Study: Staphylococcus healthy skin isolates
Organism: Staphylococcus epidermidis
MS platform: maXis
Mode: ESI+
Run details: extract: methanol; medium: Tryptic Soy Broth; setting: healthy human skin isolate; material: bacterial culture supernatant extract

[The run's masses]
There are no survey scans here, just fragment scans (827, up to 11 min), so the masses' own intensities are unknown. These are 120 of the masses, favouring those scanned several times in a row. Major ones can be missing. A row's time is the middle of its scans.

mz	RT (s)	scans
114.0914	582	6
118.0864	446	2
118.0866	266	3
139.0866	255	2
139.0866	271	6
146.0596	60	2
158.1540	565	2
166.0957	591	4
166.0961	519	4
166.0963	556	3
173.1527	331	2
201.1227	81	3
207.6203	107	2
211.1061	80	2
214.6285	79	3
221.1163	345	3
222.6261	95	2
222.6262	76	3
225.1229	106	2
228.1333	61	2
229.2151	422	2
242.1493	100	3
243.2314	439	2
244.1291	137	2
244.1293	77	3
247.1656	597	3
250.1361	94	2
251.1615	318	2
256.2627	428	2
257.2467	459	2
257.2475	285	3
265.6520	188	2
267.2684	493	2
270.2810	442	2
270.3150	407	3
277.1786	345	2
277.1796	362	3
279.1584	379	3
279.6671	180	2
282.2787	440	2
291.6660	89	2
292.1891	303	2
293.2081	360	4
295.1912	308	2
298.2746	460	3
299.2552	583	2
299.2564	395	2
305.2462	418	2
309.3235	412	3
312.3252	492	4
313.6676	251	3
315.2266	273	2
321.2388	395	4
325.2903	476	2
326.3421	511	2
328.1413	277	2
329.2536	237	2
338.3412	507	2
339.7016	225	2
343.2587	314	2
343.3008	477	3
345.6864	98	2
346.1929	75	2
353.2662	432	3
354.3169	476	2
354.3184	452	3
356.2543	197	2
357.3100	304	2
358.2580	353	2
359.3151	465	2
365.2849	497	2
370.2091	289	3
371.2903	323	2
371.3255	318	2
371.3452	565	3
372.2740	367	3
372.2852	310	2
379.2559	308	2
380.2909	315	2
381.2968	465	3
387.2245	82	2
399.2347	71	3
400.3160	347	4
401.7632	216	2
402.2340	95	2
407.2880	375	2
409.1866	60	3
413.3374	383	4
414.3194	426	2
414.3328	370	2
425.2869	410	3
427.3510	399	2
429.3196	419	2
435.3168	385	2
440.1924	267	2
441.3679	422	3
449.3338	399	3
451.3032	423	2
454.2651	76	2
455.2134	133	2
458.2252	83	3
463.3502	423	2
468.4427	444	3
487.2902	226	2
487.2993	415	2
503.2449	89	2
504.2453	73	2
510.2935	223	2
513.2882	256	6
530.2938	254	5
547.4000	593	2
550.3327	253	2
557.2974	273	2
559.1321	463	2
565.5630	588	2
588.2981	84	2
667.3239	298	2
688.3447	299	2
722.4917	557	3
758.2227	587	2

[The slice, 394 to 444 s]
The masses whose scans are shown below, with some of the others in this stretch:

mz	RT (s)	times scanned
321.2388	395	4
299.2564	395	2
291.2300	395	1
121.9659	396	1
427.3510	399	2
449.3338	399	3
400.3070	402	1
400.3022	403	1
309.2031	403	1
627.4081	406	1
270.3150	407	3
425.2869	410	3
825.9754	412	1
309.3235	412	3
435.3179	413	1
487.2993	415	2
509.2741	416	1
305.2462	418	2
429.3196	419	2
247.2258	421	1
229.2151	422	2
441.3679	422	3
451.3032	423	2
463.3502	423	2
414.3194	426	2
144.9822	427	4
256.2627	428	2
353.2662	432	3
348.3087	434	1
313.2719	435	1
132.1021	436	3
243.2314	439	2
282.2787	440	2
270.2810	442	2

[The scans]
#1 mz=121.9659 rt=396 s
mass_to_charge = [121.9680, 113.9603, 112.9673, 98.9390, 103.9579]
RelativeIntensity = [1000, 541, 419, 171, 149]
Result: Reads as inorganic or metal-containing ion. Estimated probability 0.80.

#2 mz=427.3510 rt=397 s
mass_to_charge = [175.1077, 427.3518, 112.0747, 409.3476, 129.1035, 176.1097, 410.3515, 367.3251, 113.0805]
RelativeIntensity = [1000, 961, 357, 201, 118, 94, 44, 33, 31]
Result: C24H47N2O4+; most likely C24H46N2O4 as [M+H]+. No structure assigned. Estimated probability 0.97. Likely class: Carboxylic acids and derivatives.
Annotated peaks: m/z 427.3518 C24H47N2O4+ (precursor) | m/z 175.1077 C7H15N2O3+ | m/z 129.1035 C6H13N2O+ | m/z 112.0747 C6H10NO+
Ranked candidates for C24H46N2O4 [M+H]+: CCCCCCCCCCCCCCCCC(=O)NC(CCCNC(C)=O)C(=O)O (in silico): 0.16 | CCCCCCCCCCCCCCCCC(=O)NCCCC(NC(C)=O)C(=O)O (in silico): 0.07 | none of these: 0.77

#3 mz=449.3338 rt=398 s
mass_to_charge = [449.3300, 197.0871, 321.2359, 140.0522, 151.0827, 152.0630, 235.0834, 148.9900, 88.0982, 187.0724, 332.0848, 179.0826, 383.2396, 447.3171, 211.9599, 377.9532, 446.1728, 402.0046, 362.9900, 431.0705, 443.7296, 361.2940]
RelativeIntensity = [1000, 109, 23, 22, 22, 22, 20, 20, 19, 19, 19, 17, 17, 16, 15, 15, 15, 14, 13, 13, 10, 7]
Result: Comes out with scan 2, and the two masses fit one molecule, C24H46N2O4, as [M+H]+ there and [M+Na]+ here. The ion is then C24H46N2NaO4+.
Annotated peaks: m/z 449.3300 C24H46N2NaO4+ (precursor) | m/z 321.2359 C18H34NaO3+ | m/z 197.0871 C7H14N2NaO3+ | m/z 151.0827 C6H12N2NaO+

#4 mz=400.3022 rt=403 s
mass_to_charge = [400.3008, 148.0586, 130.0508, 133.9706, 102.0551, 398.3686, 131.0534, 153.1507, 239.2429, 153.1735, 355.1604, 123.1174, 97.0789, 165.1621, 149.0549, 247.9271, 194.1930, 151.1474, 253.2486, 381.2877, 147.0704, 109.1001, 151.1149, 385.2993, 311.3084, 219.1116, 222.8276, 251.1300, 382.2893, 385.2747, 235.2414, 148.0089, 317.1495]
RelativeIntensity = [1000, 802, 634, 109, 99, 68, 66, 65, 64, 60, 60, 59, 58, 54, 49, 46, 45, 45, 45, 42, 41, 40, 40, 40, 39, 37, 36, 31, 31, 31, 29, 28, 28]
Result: C22H42NO5+; most likely C22H41NO5 as [M+H]+. No structure assigned. Estimated probability 0.91. Likely class: Carboxylic acids and derivatives.
Annotated peaks: m/z 400.3008 C22H42NO5+ (precursor) | m/z 165.1621 C12H21+ | m/z 151.1474 C11H19+ | m/z 148.0586 C5H10NO4+ | m/z 130.0508 C5H8NO3+ | m/z 123.1174 C9H15+ | m/z 109.1001 C8H13+ | m/z 102.0551 C4H8NO2+

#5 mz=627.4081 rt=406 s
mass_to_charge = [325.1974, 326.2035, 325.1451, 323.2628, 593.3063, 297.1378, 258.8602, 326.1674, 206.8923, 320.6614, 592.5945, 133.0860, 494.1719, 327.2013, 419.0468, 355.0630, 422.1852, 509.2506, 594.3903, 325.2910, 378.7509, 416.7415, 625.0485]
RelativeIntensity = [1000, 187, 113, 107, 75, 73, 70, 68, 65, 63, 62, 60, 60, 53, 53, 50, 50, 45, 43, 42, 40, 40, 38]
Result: Tentatively dibutyl 2-butoxybutanedioate, CCCCOC(=O)CC(OCCCC)C(=O)OCCCC (C16H30O5, [2M+Na]+). Another ion of the same compound would help confirm this. Estimated probability 0.59.
Annotated peaks: m/z 327.2013 C14H31O8+ | m/z 325.2910 C24H37+ | m/z 133.0860 C6H13O3+

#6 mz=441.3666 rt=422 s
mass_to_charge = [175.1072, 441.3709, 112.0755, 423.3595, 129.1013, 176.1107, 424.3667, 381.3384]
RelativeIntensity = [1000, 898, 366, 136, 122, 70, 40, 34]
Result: C25H49N2O4+; most likely C25H48N2O4 as [M+H]+. No structure assigned. Estimated probability 0.98. Likely class: Carboxylic acids and derivatives.
Annotated peaks: m/z 441.3709 C25H49N2O4+ (precursor) | m/z 423.3595 C25H47N2O3+ | m/z 175.1072 C7H15N2O3+ | m/z 129.1013 C6H13N2O+ | m/z 112.0755 C6H10NO+
Ranked candidates for C25H48N2O4 [M+H]+: CCCCCCCCCCCCCCCCCC(=O)NC(CCCNC(C)=O)C(=O)O (in silico): 0.12 | CCCCCCCCCCCCCCCCCC(=O)NCCCC(NC(C)=O)C(=O)O (in silico): 0.11 | none of these: 0.77

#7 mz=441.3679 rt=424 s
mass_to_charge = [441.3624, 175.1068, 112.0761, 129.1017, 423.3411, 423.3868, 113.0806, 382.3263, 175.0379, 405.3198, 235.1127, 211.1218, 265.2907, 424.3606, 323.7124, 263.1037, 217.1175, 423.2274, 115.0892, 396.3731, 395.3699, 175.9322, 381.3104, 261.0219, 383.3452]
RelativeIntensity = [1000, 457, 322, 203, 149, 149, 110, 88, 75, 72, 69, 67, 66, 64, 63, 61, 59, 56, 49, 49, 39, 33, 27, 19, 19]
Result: Tentatively 6-(dodecanoylamino)-2-(heptanoylamino)hexanoic acid, CCCCCCCCCCCC(=O)NCCCCC(NC(=O)CCCCCC)C(=O)O or a related isomer (C25H48N2O4, [M+H]+). Estimated probability 0.52. Likely class: Carboxylic acids and derivatives. A better scan would help confirm this.
Annotated peaks: m/z 381.3104 C22H41N2O3+ | m/z 265.2907 C19H37+ | m/z 217.1175 C9H17N2O4+ | m/z 175.1068 C7H15N2O3+ | m/z 129.1017 C6H13N2O+ | m/z 112.0761 C6H10NO+

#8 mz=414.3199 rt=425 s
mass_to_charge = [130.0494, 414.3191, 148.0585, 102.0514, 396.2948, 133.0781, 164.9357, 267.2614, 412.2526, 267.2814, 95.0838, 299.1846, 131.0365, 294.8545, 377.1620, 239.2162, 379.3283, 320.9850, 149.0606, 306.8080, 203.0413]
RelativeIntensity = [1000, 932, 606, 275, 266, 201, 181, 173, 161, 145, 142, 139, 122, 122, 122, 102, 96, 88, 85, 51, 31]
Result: [M+H]+ of C23H43NO5; probably Glu-C18:0, CCCCCCCCCCCCCCCCCC(=O)NC(CCC(=O)O)C(=O)O or a near isomer. Estimated probability 0.76.
Annotated peaks: m/z 414.3191 C23H44NO5+ (precursor) | m/z 299.1846 C16H27O5+ | m/z 148.0585 C5H10NO4+ | m/z 130.0494 C5H8NO3+ | m/z 95.0838 C7H11+
Ranked candidates for C23H43NO5 [M+H]+: Glu-C18:0, CCCCCCCCCCCCCCCCCC(=O)NC(CCC(=O)O)C(=O)O: 0.38 | none of these: 0.62

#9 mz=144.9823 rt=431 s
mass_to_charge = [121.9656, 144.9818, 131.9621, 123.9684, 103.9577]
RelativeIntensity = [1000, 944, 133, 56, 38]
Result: Best ion formula, uncertain: C5H2N2NaS+. A better scan would help confirm this. Some main peaks are unassigned, so the spectrum may be mixed.

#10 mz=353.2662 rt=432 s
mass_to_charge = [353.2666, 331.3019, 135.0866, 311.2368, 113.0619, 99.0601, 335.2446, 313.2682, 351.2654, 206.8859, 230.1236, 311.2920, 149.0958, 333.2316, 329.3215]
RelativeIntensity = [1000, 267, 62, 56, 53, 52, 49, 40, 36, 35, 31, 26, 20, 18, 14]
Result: Composition C19H38NaO4+; not identified further. Another ion of the same compound would help confirm this.

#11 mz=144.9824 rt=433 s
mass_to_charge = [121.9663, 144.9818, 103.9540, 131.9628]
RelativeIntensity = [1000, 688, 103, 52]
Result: Best ion formula, uncertain: C5H2N2NaS+. A better scan would help confirm this. Some main peaks are unassigned, so the spectrum may be mixed.

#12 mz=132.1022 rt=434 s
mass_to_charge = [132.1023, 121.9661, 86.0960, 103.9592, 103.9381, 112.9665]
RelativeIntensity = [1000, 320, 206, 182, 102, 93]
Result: C6H14NO2+; most likely C6H13NO2 as [M+H]+. No structure assigned.

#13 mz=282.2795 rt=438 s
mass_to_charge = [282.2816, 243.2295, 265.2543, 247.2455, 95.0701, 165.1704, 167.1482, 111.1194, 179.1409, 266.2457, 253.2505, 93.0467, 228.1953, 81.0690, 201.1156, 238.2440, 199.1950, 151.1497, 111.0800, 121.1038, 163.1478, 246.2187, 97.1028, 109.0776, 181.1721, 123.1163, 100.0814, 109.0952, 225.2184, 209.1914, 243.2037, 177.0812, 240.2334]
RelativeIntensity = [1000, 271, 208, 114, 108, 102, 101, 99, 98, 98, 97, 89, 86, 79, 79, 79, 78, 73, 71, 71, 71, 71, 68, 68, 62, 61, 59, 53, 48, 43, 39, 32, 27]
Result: Composition C18H36NO+; not identified further. A better scan would help confirm this.

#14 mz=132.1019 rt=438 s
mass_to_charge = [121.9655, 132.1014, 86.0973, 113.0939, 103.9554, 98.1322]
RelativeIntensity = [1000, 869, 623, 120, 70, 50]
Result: C6H14NO2+; most likely C6H13NO2 as [M+H]+. No structure assigned.

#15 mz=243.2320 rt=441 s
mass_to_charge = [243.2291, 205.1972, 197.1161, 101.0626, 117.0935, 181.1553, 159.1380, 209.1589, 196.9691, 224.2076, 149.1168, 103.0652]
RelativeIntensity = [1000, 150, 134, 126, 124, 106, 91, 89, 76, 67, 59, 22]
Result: Best ion formula, uncertain: C15H31O2+. A better scan would help confirm this.

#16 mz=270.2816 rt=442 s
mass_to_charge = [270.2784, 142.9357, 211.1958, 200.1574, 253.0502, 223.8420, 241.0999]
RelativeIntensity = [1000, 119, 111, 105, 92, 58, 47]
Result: Best ion formula, uncertain: C17H36NO+. A better scan would help confirm this.

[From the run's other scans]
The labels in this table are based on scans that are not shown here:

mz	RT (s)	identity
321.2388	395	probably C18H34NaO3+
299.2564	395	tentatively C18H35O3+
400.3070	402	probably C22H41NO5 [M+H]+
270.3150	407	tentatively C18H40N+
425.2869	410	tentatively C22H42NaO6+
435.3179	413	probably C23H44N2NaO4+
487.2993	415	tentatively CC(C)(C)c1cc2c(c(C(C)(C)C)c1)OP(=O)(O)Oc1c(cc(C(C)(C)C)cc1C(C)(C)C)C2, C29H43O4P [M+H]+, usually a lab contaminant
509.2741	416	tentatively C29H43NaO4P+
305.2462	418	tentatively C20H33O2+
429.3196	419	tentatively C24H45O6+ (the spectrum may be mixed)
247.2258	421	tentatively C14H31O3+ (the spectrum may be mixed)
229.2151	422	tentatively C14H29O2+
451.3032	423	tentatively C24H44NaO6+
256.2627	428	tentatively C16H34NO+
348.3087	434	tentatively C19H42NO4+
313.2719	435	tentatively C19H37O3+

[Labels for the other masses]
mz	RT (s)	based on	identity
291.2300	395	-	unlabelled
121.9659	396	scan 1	probably an inorganic or metal-containing ion
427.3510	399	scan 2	probably C24H46N2O4 [M+H]+
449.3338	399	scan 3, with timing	probably [M+Na]+ of the molecule that gives 427.3510 (C24H46N2O4)
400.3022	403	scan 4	probably C22H41NO5 [M+H]+
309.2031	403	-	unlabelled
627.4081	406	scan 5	tentatively dibutyl 2-butoxybutanedioate, C16H30O5 [2M+Na]+, usually a lab contaminant
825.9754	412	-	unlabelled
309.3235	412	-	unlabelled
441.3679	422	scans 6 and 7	tentatively 6-(dodecanoylamino)-2-(heptanoylamino)hexanoic acid or an isomer, C25H48N2O4 [M+H]+
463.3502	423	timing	probably [M+Na]+ of the molecule that gives 441.3679 (C25H48N2O4)
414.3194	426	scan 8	likely Glu-C18:0 or an isomer, C23H43NO5 [M+H]+
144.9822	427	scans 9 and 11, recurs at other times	tentatively C5H2N2NaS+ (the spectrum may be mixed) (perhaps background, or a peak's tail)
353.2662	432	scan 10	probably C19H38NaO4+
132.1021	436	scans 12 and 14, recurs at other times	probably C6H13NO2 [M+H]+ (perhaps background, or a peak's tail)
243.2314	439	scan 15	tentatively C15H31O2+
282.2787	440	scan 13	probably C18H36NO+
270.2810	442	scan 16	tentatively C17H36NO+

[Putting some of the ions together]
- At 399 s, 2 masses probably come from one molecule, C24H46N2O4: 427.3510 [M+H]+ and 449.3338 [M+Na]+.
- At 422 s, 2 masses probably come from one molecule, tentatively 6-(dodecanoylamino)-2-(heptanoylamino)hexanoic acid or an isomer (C25H48N2O4): 441.3679 [M+H]+ and 463.3502 [M+Na]+.